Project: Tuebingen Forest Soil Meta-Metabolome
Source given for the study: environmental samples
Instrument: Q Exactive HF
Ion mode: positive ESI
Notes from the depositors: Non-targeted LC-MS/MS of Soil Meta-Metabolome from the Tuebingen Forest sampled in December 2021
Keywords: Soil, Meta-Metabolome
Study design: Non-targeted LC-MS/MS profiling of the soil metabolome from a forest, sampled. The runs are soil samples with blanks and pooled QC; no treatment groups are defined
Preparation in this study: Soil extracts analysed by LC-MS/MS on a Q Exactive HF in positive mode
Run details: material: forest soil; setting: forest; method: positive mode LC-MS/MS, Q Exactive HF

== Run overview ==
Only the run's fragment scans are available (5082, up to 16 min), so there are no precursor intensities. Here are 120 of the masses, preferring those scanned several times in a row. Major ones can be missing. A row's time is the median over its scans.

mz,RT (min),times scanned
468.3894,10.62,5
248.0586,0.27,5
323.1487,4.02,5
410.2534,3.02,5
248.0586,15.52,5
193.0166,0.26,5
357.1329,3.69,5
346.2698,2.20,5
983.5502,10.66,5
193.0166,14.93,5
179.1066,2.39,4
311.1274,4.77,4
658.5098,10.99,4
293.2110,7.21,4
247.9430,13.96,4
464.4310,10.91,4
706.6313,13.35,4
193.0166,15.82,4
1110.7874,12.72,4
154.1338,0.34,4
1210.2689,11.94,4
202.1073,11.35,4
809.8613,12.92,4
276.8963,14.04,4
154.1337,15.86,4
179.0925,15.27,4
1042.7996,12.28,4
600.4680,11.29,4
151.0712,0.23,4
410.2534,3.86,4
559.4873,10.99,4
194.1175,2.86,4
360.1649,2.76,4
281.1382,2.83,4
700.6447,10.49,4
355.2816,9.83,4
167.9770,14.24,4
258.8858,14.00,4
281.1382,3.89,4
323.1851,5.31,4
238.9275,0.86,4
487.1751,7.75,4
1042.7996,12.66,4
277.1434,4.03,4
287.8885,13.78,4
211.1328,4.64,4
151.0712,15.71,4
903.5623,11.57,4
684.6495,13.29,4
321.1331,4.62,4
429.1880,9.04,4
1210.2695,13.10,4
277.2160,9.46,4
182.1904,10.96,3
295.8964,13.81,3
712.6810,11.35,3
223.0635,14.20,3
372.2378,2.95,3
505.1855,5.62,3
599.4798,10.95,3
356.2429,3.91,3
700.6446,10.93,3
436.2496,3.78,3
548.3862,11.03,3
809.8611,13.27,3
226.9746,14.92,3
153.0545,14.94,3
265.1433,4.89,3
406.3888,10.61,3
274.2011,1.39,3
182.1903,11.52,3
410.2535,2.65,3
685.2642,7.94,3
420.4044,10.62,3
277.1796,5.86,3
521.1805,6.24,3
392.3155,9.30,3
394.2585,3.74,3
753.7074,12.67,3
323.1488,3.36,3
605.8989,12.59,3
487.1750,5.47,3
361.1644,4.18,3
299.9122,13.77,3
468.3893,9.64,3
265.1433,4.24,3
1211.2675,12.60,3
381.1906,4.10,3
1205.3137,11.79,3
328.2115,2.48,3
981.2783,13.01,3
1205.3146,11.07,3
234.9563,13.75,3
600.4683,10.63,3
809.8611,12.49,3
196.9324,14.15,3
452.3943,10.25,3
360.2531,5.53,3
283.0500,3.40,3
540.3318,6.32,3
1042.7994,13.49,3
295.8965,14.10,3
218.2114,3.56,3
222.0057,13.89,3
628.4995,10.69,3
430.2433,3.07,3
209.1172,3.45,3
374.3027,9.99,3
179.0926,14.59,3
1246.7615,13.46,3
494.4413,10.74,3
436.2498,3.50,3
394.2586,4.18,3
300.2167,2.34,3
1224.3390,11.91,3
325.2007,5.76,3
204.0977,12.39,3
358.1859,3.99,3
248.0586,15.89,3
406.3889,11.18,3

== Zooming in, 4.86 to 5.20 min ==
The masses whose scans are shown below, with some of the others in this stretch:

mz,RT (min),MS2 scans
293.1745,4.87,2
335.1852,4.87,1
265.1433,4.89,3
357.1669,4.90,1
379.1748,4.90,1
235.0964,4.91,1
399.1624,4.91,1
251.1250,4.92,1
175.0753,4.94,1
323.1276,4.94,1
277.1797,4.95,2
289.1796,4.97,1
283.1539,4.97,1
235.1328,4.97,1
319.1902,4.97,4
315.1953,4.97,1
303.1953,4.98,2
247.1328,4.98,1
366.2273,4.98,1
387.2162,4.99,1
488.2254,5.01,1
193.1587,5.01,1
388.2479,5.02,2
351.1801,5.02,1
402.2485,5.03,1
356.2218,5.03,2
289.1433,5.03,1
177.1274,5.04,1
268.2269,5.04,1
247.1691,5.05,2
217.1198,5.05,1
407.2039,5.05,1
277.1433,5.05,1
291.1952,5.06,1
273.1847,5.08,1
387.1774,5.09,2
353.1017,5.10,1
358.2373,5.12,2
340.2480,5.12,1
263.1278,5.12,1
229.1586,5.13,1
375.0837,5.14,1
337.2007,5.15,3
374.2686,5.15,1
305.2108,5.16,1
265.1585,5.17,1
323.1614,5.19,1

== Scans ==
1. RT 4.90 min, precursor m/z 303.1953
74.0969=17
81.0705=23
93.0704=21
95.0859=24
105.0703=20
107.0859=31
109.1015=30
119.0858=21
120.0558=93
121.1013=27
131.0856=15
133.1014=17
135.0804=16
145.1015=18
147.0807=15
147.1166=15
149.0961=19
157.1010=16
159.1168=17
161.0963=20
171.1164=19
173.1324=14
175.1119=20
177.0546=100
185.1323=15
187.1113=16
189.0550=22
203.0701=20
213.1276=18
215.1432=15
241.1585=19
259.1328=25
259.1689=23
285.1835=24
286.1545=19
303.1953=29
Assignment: Ion formula C19H27O3+; adduct and structure open. (p = 1.00).
Peak assignments: 81.0705 C6H9+; 93.0704 C7H9+; 95.0859 C7H11+; 105.0703 C8H9+; 107.0859 C8H11+; 109.1015 C8H13+; 119.0858 C9H11+; 135.0804 C9H11O+; 157.1010 C12H13+; 161.0963 C11H13O+; 171.1164 C13H15+; 173.1324 C13H17+; 175.1119 C12H15O+; 177.0546 C10H9O3+; 185.1323 C14H17+; 187.1113 C13H15O+; 189.0550 C11H9O3+; 203.0701 C12H11O3+; 213.1276 C15H17O+ (C4H10O2 lost); 215.1432 C15H19O+ (C4H8O2 lost); 241.1585 C17H21O+ (C2H6O2 lost); 259.1328 C16H19O3+ (C3H8 lost); 259.1689 C17H23O2+ (C2H4O lost); 303.1953 C19H27O3+ precursor

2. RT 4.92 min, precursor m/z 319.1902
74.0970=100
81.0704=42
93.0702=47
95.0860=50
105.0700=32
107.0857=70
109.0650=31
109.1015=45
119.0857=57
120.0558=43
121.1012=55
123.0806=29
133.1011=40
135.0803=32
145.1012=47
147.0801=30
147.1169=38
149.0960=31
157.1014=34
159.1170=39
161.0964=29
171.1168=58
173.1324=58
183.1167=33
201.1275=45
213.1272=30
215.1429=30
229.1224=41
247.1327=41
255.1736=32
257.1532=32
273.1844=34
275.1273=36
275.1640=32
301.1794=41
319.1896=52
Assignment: Ion formula C19H27O4+; adduct and structure open. (p = 1.00).
Peak assignments: 81.0704 C6H9+; 93.0702 C7H9+; 95.0860 C7H11+; 105.0700 C8H9+; 107.0857 C8H11+; 109.0650 C7H9O+; 109.1015 C8H13+; 119.0857 C9H11+; 123.0806 C8H11O+; 135.0803 C9H11O+; 157.1014 C12H13+; 161.0964 C11H13O+; 171.1168 C13H15+; 173.1324 C13H17+; 183.1167 C14H15+; 201.1275 C14H17O+; 213.1272 C15H17O+; 215.1429 C15H19O+; 229.1224 C15H17O2+ (C4H10O2 lost); 247.1327 C15H19O3+ (C4H8O lost); 257.1532 C17H21O2+ (C2H6O2 lost); 273.1844 C18H25O2+ (CH2O2 lost); 275.1273 C16H19O4+ (C3H8 lost); 275.1640 C17H23O3+ (C2H4O lost); 301.1794 C19H25O3+ (H2O lost); 319.1896 C19H27O4+ precursor

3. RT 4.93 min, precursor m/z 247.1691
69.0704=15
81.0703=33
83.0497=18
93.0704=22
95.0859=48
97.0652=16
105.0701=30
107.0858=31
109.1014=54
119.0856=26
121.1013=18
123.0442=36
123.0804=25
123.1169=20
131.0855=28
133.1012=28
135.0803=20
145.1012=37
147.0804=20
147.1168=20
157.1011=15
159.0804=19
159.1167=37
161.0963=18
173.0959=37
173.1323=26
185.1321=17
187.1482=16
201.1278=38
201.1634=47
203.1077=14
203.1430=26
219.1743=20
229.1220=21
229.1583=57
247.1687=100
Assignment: Ion formula C16H23O2+; adduct and structure open. (p = 1.00).
Peak assignments: 69.0704 C5H9+; 81.0703 C6H9+; 83.0497 C5H7O+; 93.0704 C7H9+; 95.0859 C7H11+; 97.0652 C6H9O+; 105.0701 C8H9+; 107.0858 C8H11+; 109.1014 C8H13+; 119.0856 C9H11+; 123.0442 C7H7O2+; 123.0804 C8H11O+; 123.1169 C9H15+; 135.0803 C9H11O+; 157.1011 C12H13+ (C4H10O2 lost); 159.0804 C11H11O+ (C5H12O lost); 161.0963 C11H13O+ (C5H10O lost); 173.0959 C12H13O+ (C4H10O lost); 173.1323 C13H17+ (C3H6O2 lost); 185.1321 C14H17+ (C2H6O2 lost); 187.1482 C14H19+ (C2H4O2 lost); 201.1278 C14H17O+ (C2H6O lost); 201.1634 C15H21+ (CH2O2 lost); 203.1077 C13H15O2+ (C3H8 lost); 203.1430 C14H19O+ (C2H4O lost); 219.1743 C15H23O+ (CO lost); 229.1583 C16H21O+ (H2O lost); 247.1687 C16H23O2+ precursor

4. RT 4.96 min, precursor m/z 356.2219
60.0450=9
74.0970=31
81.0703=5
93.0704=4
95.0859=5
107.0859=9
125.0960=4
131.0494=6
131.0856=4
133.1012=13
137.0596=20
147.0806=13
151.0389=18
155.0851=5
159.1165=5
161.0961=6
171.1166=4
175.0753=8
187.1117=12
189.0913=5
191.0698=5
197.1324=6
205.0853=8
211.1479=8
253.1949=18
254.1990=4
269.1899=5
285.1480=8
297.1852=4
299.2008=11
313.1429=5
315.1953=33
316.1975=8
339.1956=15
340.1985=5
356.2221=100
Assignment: Ion formula probably C22H30NO3+. (p = 0.65).
Peak assignments: 60.0450 C2H6NO+; 74.0970 C4H12N+; 81.0703 C6H9+; 93.0704 C7H9+; 95.0859 C7H11+; 107.0859 C8H11+; 125.0960 C8H13O+; 131.0494 C9H7O+; 137.0596 C8H9O2+; 151.0389 C8H7O3+; 155.0851 C12H11+; 161.0961 C11H13O+; 171.1166 C13H15+; 175.0753 C11H11O2+; 187.1117 C13H15O+; 189.0913 C12H13O2+; 191.0698 C11H11O3+; 197.1324 C15H17+; 205.0853 C12H13O3+; 211.1479 C16H19+; 253.1949 C19H25+; 269.1899 C19H25O+ (C3H5NO2 lost); 285.1480 C18H21O3+ (C4H9N lost); 297.1852 C20H25O2+ (C2H5NO lost); 299.2008 C20H27O2+ (C2H3NO lost); 315.1953 C20H27O3+ (C2H3N lost); 339.1956 C22H27O3+ (NH3 lost); 356.2221 C22H30NO3+ precursor

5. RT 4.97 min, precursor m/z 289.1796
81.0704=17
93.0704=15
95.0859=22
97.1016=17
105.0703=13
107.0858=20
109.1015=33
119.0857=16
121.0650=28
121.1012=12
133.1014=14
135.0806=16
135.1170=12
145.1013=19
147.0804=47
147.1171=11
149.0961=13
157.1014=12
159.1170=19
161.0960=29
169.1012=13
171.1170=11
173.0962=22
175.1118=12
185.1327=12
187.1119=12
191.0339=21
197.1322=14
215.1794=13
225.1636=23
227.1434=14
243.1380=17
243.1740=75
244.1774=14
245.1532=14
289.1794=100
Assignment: Ion C18H25O3+, likely [M+H]+ of C18H24O3; structure open. (p = 0.82).
Peak assignments: 81.0704 C6H9+; 93.0704 C7H9+; 95.0859 C7H11+; 97.1016 C7H13+; 105.0703 C8H9+; 107.0858 C8H11+; 109.1015 C8H13+; 119.0857 C9H11+; 121.0650 C8H9O+; 135.0806 C9H11O+; 135.1170 C10H15+; 157.1014 C12H13+; 161.0960 C11H13O+; 169.1012 C13H13+; 171.1170 C13H15+; 173.0962 C12H13O+; 175.1118 C12H15O+; 185.1327 C14H17+; 187.1119 C13H15O+; 197.1322 C15H17+ (C3H8O3 lost); 215.1794 C16H23+ (C2H2O3 lost); 225.1636 C17H21+ (CH2O2 + H2O lost); 227.1434 C16H19O+ (C2H6O2 lost); 243.1380 C16H19O2+ (C2H6O lost); 243.1740 C17H23O+ (CH2O2 lost); 245.1532 C16H21O2+ (C2H4O lost); 289.1794 C18H25O3+ precursor

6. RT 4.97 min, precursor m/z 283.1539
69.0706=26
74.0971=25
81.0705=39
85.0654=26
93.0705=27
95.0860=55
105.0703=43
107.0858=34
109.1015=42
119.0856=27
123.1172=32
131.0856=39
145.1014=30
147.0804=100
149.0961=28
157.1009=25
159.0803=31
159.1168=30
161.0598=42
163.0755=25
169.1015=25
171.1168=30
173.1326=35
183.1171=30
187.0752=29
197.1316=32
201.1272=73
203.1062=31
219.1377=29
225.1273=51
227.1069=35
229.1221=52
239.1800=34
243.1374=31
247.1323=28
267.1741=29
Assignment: Ion C15H23O5+, likely [M+H]+ of C15H22O5; structure open. (p = 0.98).
Peak assignments: 69.0706 C5H9+; 81.0705 C6H9+; 85.0654 C5H9O+; 93.0705 C7H9+; 95.0860 C7H11+; 105.0703 C8H9+; 107.0858 C8H11+; 109.1015 C8H13+; 119.0856 C9H11+; 123.1172 C9H15+; 157.1009 C12H13+; 163.0755 C10H11O2+; 169.1015 C13H13+; 171.1168 C13H15+; 173.1326 C13H17+; 183.1171 C14H15+; 187.0752 C12H11O2+; 201.1272 C14H17O+; 203.1062 C13H15O2+; 219.1377 C14H19O2+ (CH2O2 + H2O lost); 229.1221 C15H17O2+ (3 H2O lost)

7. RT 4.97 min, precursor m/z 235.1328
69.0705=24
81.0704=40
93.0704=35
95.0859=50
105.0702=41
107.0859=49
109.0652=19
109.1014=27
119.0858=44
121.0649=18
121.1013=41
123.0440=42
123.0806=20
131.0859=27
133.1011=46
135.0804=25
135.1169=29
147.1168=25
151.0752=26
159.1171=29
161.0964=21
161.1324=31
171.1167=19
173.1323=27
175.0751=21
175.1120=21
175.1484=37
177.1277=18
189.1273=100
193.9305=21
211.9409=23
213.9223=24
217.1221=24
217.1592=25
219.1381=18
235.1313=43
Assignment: Ion formula C14H19O3+; adduct and structure open. (p = 1.00).
Peak assignments: 69.0705 C5H9+; 81.0704 C6H9+; 93.0704 C7H9+; 95.0859 C7H11+; 105.0702 C8H9+; 107.0859 C8H11+; 109.0652 C7H9O+; 109.1014 C8H13+; 119.0858 C9H11+; 121.0649 C8H9O+; 123.0440 C7H7O2+; 123.0806 C8H11O+; 135.0804 C9H11O+; 135.1169 C10H15+; 151.0752 C9H11O2+ (C5H8O lost); 161.0964 C11H13O+ (C3H6O2 lost); 161.1324 C12H17+ (C2H2O3 lost); 171.1167 C13H15+ (CH2O2 + H2O lost); 173.1323 C13H17+ (CH2O3 lost); 175.0751 C11H11O2+ (C3H8O lost); 175.1120 C12H15O+ (C2H4O2 lost); 177.1277 C12H17O+ (C2H2O2 lost); 189.1273 C13H17O+ (CH2O2 lost); 217.1221 C14H17O2+ (H2O lost); 235.1313 C14H19O3+ precursor

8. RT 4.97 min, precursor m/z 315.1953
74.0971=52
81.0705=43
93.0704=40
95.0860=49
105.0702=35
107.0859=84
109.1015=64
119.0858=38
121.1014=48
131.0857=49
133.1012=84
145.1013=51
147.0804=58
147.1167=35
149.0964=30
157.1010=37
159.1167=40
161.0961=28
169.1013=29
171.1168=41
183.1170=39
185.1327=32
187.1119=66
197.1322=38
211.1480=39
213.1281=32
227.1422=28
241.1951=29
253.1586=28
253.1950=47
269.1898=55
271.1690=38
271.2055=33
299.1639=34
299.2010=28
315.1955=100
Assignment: Ion formula C20H27O3+; adduct and structure open. (p = 0.99).
Peak assignments: 81.0705 C6H9+; 93.0704 C7H9+; 95.0860 C7H11+; 105.0702 C8H9+; 107.0859 C8H11+; 109.1015 C8H13+; 119.0858 C9H11+; 157.1010 C12H13+; 161.0961 C11H13O+; 169.1013 C13H13+; 171.1168 C13H15+; 183.1170 C14H15+; 185.1327 C14H17+; 187.1119 C13H15O+; 197.1322 C15H17+; 211.1480 C16H19+; 213.1281 C15H17O+; 241.1951 C18H25+ (C2H2O3 lost); 253.1586 C18H21O+ (C2H6O2 lost); 253.1950 C19H25+ (CH2O3 lost); 269.1898 C19H25O+ (CH2O2 lost); 271.1690 C18H23O2+ (C2H4O lost); 271.2055 C19H27O+ (CO2 lost); 299.1639 C19H23O3+ (CH4 lost); 315.1955 C20H27O3+ precursor

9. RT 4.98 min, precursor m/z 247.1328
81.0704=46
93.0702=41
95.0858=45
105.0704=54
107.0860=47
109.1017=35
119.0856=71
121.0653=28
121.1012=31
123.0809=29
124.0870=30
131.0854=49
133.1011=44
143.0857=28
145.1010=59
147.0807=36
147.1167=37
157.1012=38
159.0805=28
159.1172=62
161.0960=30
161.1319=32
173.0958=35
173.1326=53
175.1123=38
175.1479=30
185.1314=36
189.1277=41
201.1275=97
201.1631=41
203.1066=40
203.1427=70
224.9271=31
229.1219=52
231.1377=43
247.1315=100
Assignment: Comes out with scan 6, and together they fit one molecule, C15H22O5, as [M+H]+ there and [M+H-2H2O]+ here. Going by this scan only: Precursor loses H2O to 229.1219, CO2 to 203.1427, CH2O2 to 201.1275, C2H2O3 to 173.1326. Low-mass fragments fit 173.1326 C13H17+, 161.0960 C11H13O+, 157.1012 C12H13+, 143.0857 C11H11+, 124.0870 C6H10N3+, 123.0809 C8H11O+, 121.0653 C8H9O+, 119.0856 C9H11+, 109.1017 C8H13+, 107.0860 C8H11+, 105.0704 C8H9+, 95.0858 C7H11+, 93.0702 C7H9+, 81.0704 C6H9+.

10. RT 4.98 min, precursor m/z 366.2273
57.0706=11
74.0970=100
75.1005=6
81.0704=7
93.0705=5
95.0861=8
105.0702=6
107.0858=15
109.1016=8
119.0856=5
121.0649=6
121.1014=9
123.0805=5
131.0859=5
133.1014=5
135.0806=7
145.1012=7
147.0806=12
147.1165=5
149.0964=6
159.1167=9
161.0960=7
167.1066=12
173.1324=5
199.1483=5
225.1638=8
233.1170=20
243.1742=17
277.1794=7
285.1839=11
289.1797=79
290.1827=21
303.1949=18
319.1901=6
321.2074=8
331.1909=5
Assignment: Ion formula C20H32NO5+; adduct and structure open. (p = 0.99).
Peak assignments: 57.0706 C4H9+; 81.0704 C6H9+; 93.0705 C7H9+; 95.0861 C7H11+; 105.0702 C8H9+; 107.0858 C8H11+; 109.1016 C8H13+; 119.0856 C9H11+; 121.0649 C8H9O+; 123.0805 C8H11O+; 135.0806 C9H11O+; 161.0960 C11H13O+; 167.1066 C10H15O2+; 173.1324 C13H17+; 199.1483 C15H19+; 225.1638 C17H21+; 233.1170 C14H17O3+; 243.1742 C17H23O+; 277.1794 C17H25O3+ (C3H7NO2 lost); 289.1797 C18H25O3+ (C2H7NO2 lost); 319.1901 C19H27O4+ (CH5NO lost); 321.2074 C19H29O4+ (CH3NO lost); 331.1909 C20H27O4+ (H2O + NH3 lost)

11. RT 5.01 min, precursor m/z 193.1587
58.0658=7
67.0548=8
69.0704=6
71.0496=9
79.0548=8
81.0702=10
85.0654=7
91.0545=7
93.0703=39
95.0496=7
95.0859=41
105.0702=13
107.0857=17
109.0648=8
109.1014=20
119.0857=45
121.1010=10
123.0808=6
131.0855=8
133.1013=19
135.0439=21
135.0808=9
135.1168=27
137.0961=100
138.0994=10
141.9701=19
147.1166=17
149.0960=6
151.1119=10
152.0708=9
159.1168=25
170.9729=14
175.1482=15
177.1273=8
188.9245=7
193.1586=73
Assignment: Ion formula C13H21O+; adduct and structure open. (p = 1.00).
Peak assignments: 67.0548 C5H7+; 69.0704 C5H9+; 71.0496 C4H7O+; 79.0548 C6H7+; 81.0702 C6H9+; 85.0654 C5H9O+; 91.0545 C7H7+; 93.0703 C7H9+; 95.0496 C6H7O+ (C7H14 lost); 95.0859 C7H11+ (C6H10O lost); 105.0702 C8H9+ (C5H12O lost); 107.0857 C8H11+ (C5H10O lost); 109.0648 C7H9O+ (C6H12 lost); 109.1014 C8H13+ (C5H8O lost); 119.0857 C9H11+ (C4H10O lost); 123.0808 C8H11O+ (C5H10 lost); 135.0808 C9H11O+ (C4H10 lost); 135.1168 C10H15+ (C3H6O lost); 137.0961 C9H13O+ (C4H8 lost); 151.1119 C10H15O+ (C3H6 lost); 175.1482 C13H19+ (H2O lost); 177.1273 C12H17O+ (CH4 lost); 193.1586 C13H21O+ precursor

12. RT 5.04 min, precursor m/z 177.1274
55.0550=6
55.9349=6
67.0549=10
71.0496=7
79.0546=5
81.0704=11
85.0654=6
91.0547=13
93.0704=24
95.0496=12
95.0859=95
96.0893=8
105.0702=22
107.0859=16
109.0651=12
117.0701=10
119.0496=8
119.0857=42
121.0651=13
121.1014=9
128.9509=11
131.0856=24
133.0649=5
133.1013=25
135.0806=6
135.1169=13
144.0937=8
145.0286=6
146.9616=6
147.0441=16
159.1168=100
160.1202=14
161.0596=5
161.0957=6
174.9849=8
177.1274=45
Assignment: Ion formula C12H17O+; adduct and structure open. (p = 1.00).
Peak assignments: 55.0550 C4H7+; 67.0549 C5H7+; 71.0496 C4H7O+; 79.0546 C6H7+ (C6H10O lost); 81.0704 C6H9+ (C6H8O lost); 85.0654 C5H9O+ (C7H8 lost); 91.0547 C7H7+ (C5H10O lost); 93.0704 C7H9+ (C5H8O lost); 95.0496 C6H7O+ (C6H10 lost); 95.0859 C7H11+ (C5H6O lost); 105.0702 C8H9+ (C4H8O lost); 107.0859 C8H11+ (C4H6O lost); 109.0651 C7H9O+ (C5H8 lost); 117.0701 C9H9+ (C3H8O lost); 119.0496 C8H7O+ (C4H10 lost); 119.0857 C9H11+ (C3H6O lost); 121.0651 C8H9O+ (C4H8 lost); 133.0649 C9H9O+ (C3H8 lost); 135.0806 C9H11O+ (C3H6 lost); 135.1169 C10H15+ (C2H2O lost); 161.0957 C11H13O+ (CH4 lost); 177.1274 C12H17O+ precursor

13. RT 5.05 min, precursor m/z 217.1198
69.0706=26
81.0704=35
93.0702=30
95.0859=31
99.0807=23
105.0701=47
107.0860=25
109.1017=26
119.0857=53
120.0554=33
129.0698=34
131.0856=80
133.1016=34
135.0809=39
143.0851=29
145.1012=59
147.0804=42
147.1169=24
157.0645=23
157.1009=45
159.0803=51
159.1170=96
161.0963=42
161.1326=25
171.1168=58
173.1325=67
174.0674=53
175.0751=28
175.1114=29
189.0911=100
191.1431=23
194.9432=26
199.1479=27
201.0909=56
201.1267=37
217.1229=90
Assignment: Ion formula C14H17O2+; adduct and structure open. (p = 0.92).
Peak assignments: 69.0706 C5H9+; 81.0704 C6H9+; 93.0702 C7H9+; 95.0859 C7H11+; 99.0807 C6H11O+; 105.0701 C8H9+; 107.0860 C8H11+; 109.1017 C8H13+; 119.0857 C9H11+ (C5H6O2 lost); 129.0698 C10H9+ (C4H8O2 lost); 135.0809 C9H11O+ (C5H6O lost); 143.0851 C11H11+ (C3H6O2 lost); 157.0645 C11H9O+ (C3H8O lost); 157.1009 C12H13+ (C2H4O2 lost); 159.0803 C11H11O+ (C3H6O lost); 161.0963 C11H13O+ (C3H4O lost); 161.1326 C12H17+ (C2O2 lost); 171.1168 C13H15+ (CH2O2 lost); 173.1325 C13H17+ (CO2 lost); 174.0674 C11H10O2+•; 175.0751 C11H11O2+ (C3H6 lost); 175.1114 C12H15O+ (C2H2O lost); 189.0911 C12H13O2+ (C2H4 lost); 201.0909 C13H13O2+ (CH4 lost); 217.1229 C14H17O2+ precursor

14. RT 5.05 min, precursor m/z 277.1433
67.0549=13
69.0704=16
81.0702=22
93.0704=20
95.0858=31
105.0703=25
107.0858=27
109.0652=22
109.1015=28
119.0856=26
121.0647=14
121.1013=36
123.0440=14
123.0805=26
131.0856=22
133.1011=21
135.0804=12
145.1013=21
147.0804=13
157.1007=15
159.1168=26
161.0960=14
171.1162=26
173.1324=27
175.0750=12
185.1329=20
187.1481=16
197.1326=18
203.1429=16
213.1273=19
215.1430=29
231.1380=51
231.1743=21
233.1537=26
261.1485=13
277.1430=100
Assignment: Ion formula C16H21O4+; adduct and structure open. (p = 0.99).
Peak assignments: 67.0549 C5H7+; 69.0704 C5H9+; 81.0702 C6H9+; 93.0704 C7H9+; 95.0858 C7H11+; 105.0703 C8H9+; 107.0858 C8H11+; 109.0652 C7H9O+; 109.1015 C8H13+; 119.0856 C9H11+; 121.0647 C8H9O+; 123.0440 C7H7O2+; 123.0805 C8H11O+; 135.0804 C9H11O+; 157.1007 C12H13+; 161.0960 C11H13O+; 171.1162 C13H15+; 173.1324 C13H17+; 175.0750 C11H11O2+; 185.1329 C14H17+ (C2H4O4 lost); 187.1481 C14H19+ (C2H2O4 lost); 197.1326 C15H17+ (CH4O4 lost); 203.1429 C14H19O+ (C2H2O3 lost); 213.1273 C15H17O+ (CH2O2 + H2O lost); 215.1430 C15H19O+ (CH2O3 lost); 231.1380 C15H19O2+ (CH2O2 lost); 233.1537 C15H21O2+ (CO2 lost); 277.1430 C16H21O4+ precursor

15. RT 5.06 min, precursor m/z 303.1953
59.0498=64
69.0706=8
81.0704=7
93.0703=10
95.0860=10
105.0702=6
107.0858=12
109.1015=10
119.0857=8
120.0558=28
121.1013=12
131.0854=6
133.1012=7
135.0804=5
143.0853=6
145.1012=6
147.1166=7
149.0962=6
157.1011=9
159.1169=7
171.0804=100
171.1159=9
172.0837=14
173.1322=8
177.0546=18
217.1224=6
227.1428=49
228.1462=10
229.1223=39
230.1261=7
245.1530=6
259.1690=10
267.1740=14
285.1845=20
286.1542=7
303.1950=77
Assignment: Ion formula C19H27O3+; adduct and structure open. (p = 1.00).
Peak assignments: 59.0498 C3H7O+; 69.0706 C5H9+; 81.0704 C6H9+; 93.0703 C7H9+; 95.0860 C7H11+; 105.0702 C8H9+; 107.0858 C8H11+; 109.1015 C8H13+; 119.0857 C9H11+; 135.0804 C9H11O+; 143.0853 C11H11+; 157.1011 C12H13+; 171.0804 C12H11O+; 173.1322 C13H17+; 177.0546 C10H9O3+; 217.1224 C14H17O2+ (C5H10O lost); 227.1428 C16H19O+ (C3H8O2 lost); 229.1223 C15H17O2+ (C4H10O lost); 245.1530 C16H21O2+ (C3H6O lost); 259.1690 C17H23O2+ (C2H4O lost); 267.1740 C19H23O+ (2 H2O lost); 285.1845 C19H25O2+ (H2O lost); 303.1950 C19H27O3+ precursor

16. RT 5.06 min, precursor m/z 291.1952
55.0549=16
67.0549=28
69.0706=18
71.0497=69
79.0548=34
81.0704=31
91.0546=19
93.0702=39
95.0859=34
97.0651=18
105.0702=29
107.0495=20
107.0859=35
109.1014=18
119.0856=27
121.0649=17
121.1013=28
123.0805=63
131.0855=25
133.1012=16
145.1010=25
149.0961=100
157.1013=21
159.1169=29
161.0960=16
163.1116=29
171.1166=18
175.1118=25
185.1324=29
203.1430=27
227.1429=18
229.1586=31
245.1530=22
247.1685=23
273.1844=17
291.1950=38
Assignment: Ion formula C18H27O3+; adduct and structure open. (p = 1.00).
Peak assignments: 55.0549 C4H7+; 67.0549 C5H7+; 69.0706 C5H9+; 71.0497 C4H7O+; 79.0548 C6H7+; 81.0704 C6H9+; 91.0546 C7H7+; 93.0702 C7H9+; 95.0859 C7H11+; 97.0651 C6H9O+; 105.0702 C8H9+; 107.0495 C7H7O+; 107.0859 C8H11+; 109.1014 C8H13+; 119.0856 C9H11+; 121.0649 C8H9O+; 123.0805 C8H11O+; 157.1013 C12H13+; 161.0960 C11H13O+; 163.1116 C11H15O+; 171.1166 C13H15+; 175.1118 C12H15O+; 185.1324 C14H17+; 203.1430 C14H19O+ (C4H8O2 lost); 227.1429 C16H19O+; 229.1586 C16H21O+ (C2H6O2 lost); 273.1844 C18H25O2+ (H2O lost); 291.1950 C18H27O3+ precursor

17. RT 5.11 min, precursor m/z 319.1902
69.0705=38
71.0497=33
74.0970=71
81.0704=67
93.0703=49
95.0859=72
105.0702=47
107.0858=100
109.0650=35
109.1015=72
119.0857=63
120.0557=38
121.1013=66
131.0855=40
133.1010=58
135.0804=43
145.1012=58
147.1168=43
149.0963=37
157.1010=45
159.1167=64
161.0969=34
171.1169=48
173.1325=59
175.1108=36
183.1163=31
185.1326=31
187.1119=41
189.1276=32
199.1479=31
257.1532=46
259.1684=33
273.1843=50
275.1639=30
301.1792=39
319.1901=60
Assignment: Ion formula C19H27O4+; adduct and structure open. (p = 0.98).
Peak assignments: 69.0705 C5H9+; 71.0497 C4H7O+; 81.0704 C6H9+; 93.0703 C7H9+; 95.0859 C7H11+; 105.0702 C8H9+; 107.0858 C8H11+; 109.0650 C7H9O+; 109.1015 C8H13+; 119.0857 C9H11+; 135.0804 C9H11O+; 157.1010 C12H13+; 161.0969 C11H13O+; 171.1169 C13H15+; 173.1325 C13H17+; 183.1163 C14H15+; 185.1326 C14H17+; 187.1119 C13H15O+; 189.1276 C13H17O+; 199.1479 C15H19+; 257.1532 C17H21O2+ (C2H6O2 lost); 275.1639 C17H23O3+ (C2H4O lost); 319.1901 C19H27O4+ precursor
Ranked candidates for C19H26O4 [M+H]+: CC1CCC2C(C)CC3C4C(C)(C)OC(=O)C4(C)C(=O)C23C1=O: 0.04; CC1(C)C(=O)CCC2(C)C1CCC1(C)C(=O)C3(C)OC(=O)CC132: 0.03; elisabanolide, CC1CCC2C(C)C3CC2(C1=O)C(=O)C1(C)C(=O)OC(C)(C)C31: 0.03; not listed: 0.90

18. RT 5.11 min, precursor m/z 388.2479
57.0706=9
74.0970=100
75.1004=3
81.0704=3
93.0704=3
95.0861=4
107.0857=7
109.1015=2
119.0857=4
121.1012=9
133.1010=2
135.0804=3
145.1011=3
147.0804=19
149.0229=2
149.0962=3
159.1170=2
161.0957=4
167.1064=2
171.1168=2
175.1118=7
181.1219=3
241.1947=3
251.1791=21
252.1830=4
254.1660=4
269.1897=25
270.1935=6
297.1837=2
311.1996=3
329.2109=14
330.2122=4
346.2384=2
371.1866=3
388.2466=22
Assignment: Ion formula probably C23H34NO4+. (p = 0.82).
Peak assignments: 57.0706 C4H9+; 74.0970 C4H12N+; 107.0857 C8H11+; 175.1118 C12H15O+; 251.1791 C19H23+; 269.1897 C19H25O+; 329.2109 C21H29O3+ (C2H5NO lost); 388.2466 C23H34NO4+ precursor

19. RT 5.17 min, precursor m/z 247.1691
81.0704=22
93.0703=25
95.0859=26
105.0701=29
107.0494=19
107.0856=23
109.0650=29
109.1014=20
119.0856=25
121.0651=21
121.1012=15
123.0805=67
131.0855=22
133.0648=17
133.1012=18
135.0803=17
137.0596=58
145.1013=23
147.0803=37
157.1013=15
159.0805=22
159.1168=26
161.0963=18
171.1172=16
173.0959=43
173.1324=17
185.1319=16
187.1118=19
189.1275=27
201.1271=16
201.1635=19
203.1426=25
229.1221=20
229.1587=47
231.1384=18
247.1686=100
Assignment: Ion formula C16H23O2+; adduct and structure open. (p = 1.00).
Peak assignments: 81.0704 C6H9+; 93.0703 C7H9+; 95.0859 C7H11+; 105.0701 C8H9+; 107.0494 C7H7O+; 107.0856 C8H11+; 109.0650 C7H9O+; 109.1014 C8H13+; 119.0856 C9H11+; 121.0651 C8H9O+; 123.0805 C8H11O+; 133.0648 C9H9O+; 135.0803 C9H11O+; 137.0596 C8H9O2+; 157.1013 C12H13+ (C4H10O2 lost); 159.0805 C11H11O+ (C5H12O lost); 161.0963 C11H13O+ (C5H10O lost); 171.1172 C13H15+ (C3H8O2 lost); 173.0959 C12H13O+ (C4H10O lost); 173.1324 C13H17+ (C3H6O2 lost); 185.1319 C14H17+ (C2H6O2 lost); 187.1118 C13H15O+ (C3H8O lost); 189.1275 C13H17O+ (C3H6O lost); 201.1271 C14H17O+ (C2H6O lost); 201.1635 C15H21+ (CH2O2 lost); 203.1426 C14H19O+ (C2H4O lost); 229.1587 C16H21O+ (H2O lost); 231.1384 C15H19O2+ (CH4 lost); 247.1686 C16H23O2+ precursor

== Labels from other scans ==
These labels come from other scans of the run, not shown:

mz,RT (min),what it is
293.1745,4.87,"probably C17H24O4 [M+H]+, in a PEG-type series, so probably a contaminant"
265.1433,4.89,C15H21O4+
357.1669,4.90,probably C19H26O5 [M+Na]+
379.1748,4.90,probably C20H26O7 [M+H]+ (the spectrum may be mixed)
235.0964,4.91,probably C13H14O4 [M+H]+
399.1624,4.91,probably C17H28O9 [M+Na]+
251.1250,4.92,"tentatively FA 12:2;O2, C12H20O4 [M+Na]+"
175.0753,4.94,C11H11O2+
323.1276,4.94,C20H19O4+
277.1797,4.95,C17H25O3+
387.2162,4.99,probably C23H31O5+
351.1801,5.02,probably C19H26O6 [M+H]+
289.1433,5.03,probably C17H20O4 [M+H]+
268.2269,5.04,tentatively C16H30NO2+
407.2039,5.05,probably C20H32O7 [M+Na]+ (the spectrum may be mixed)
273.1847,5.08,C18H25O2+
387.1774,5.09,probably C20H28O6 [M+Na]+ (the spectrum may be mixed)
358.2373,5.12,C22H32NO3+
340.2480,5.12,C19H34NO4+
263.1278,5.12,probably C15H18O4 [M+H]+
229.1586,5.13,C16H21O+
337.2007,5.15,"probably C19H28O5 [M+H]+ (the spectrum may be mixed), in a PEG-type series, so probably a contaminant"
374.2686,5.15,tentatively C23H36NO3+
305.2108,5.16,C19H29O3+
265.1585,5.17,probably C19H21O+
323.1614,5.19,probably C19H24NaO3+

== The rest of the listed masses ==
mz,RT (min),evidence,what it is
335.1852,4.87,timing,probably [M+H]+ of the molecule that gives 357.1669 (C19H26O5)
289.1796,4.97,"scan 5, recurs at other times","probably C18H24O3 [M+H]+ (perhaps background, or a peak's tail)"
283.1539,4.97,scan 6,probably C15H22O5 [M+H]+
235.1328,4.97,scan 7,C14H19O3+
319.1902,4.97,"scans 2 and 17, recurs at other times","C19H27O4+ (perhaps background, or a peak's tail)"
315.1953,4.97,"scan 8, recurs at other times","C20H27O3+ (perhaps background, or a peak's tail)"
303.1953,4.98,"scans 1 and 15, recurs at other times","C19H27O3+ (perhaps background, or a peak's tail)"
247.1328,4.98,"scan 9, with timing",probably [M+H-2H2O]+ of the molecule that gives 283.1539 (C15H22O5)
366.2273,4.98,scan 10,C20H32NO5+
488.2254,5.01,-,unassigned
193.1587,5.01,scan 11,C13H21O+
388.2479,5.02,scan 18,tentatively C23H34NO4+
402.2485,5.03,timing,probably [M+NH4]+ of the molecule that gives 407.2039 (C20H32O7)
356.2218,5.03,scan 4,tentatively C22H30NO3+
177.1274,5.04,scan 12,C12H17O+
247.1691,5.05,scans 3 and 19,C16H23O2+
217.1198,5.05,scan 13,C14H17O2+
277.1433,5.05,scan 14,C16H21O4+
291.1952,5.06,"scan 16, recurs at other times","C18H27O3+ (perhaps background, or a peak's tail)"
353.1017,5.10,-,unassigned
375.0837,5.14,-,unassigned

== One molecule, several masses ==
- At 4.90 min, 2 masses probably come from one molecule, C19H26O5: 357.1669 [M+Na]+ and 335.1852 [M+H]+.
- At 4.97 min, 2 masses probably come from one molecule, C15H22O5: 283.1539 [M+H]+ and 247.1328 [M+H-2H2O]+.
- At 5.05 min, 2 masses probably come from one molecule, C20H32O7: 407.2039 [M+Na]+ and 402.2485 [M+NH4]+.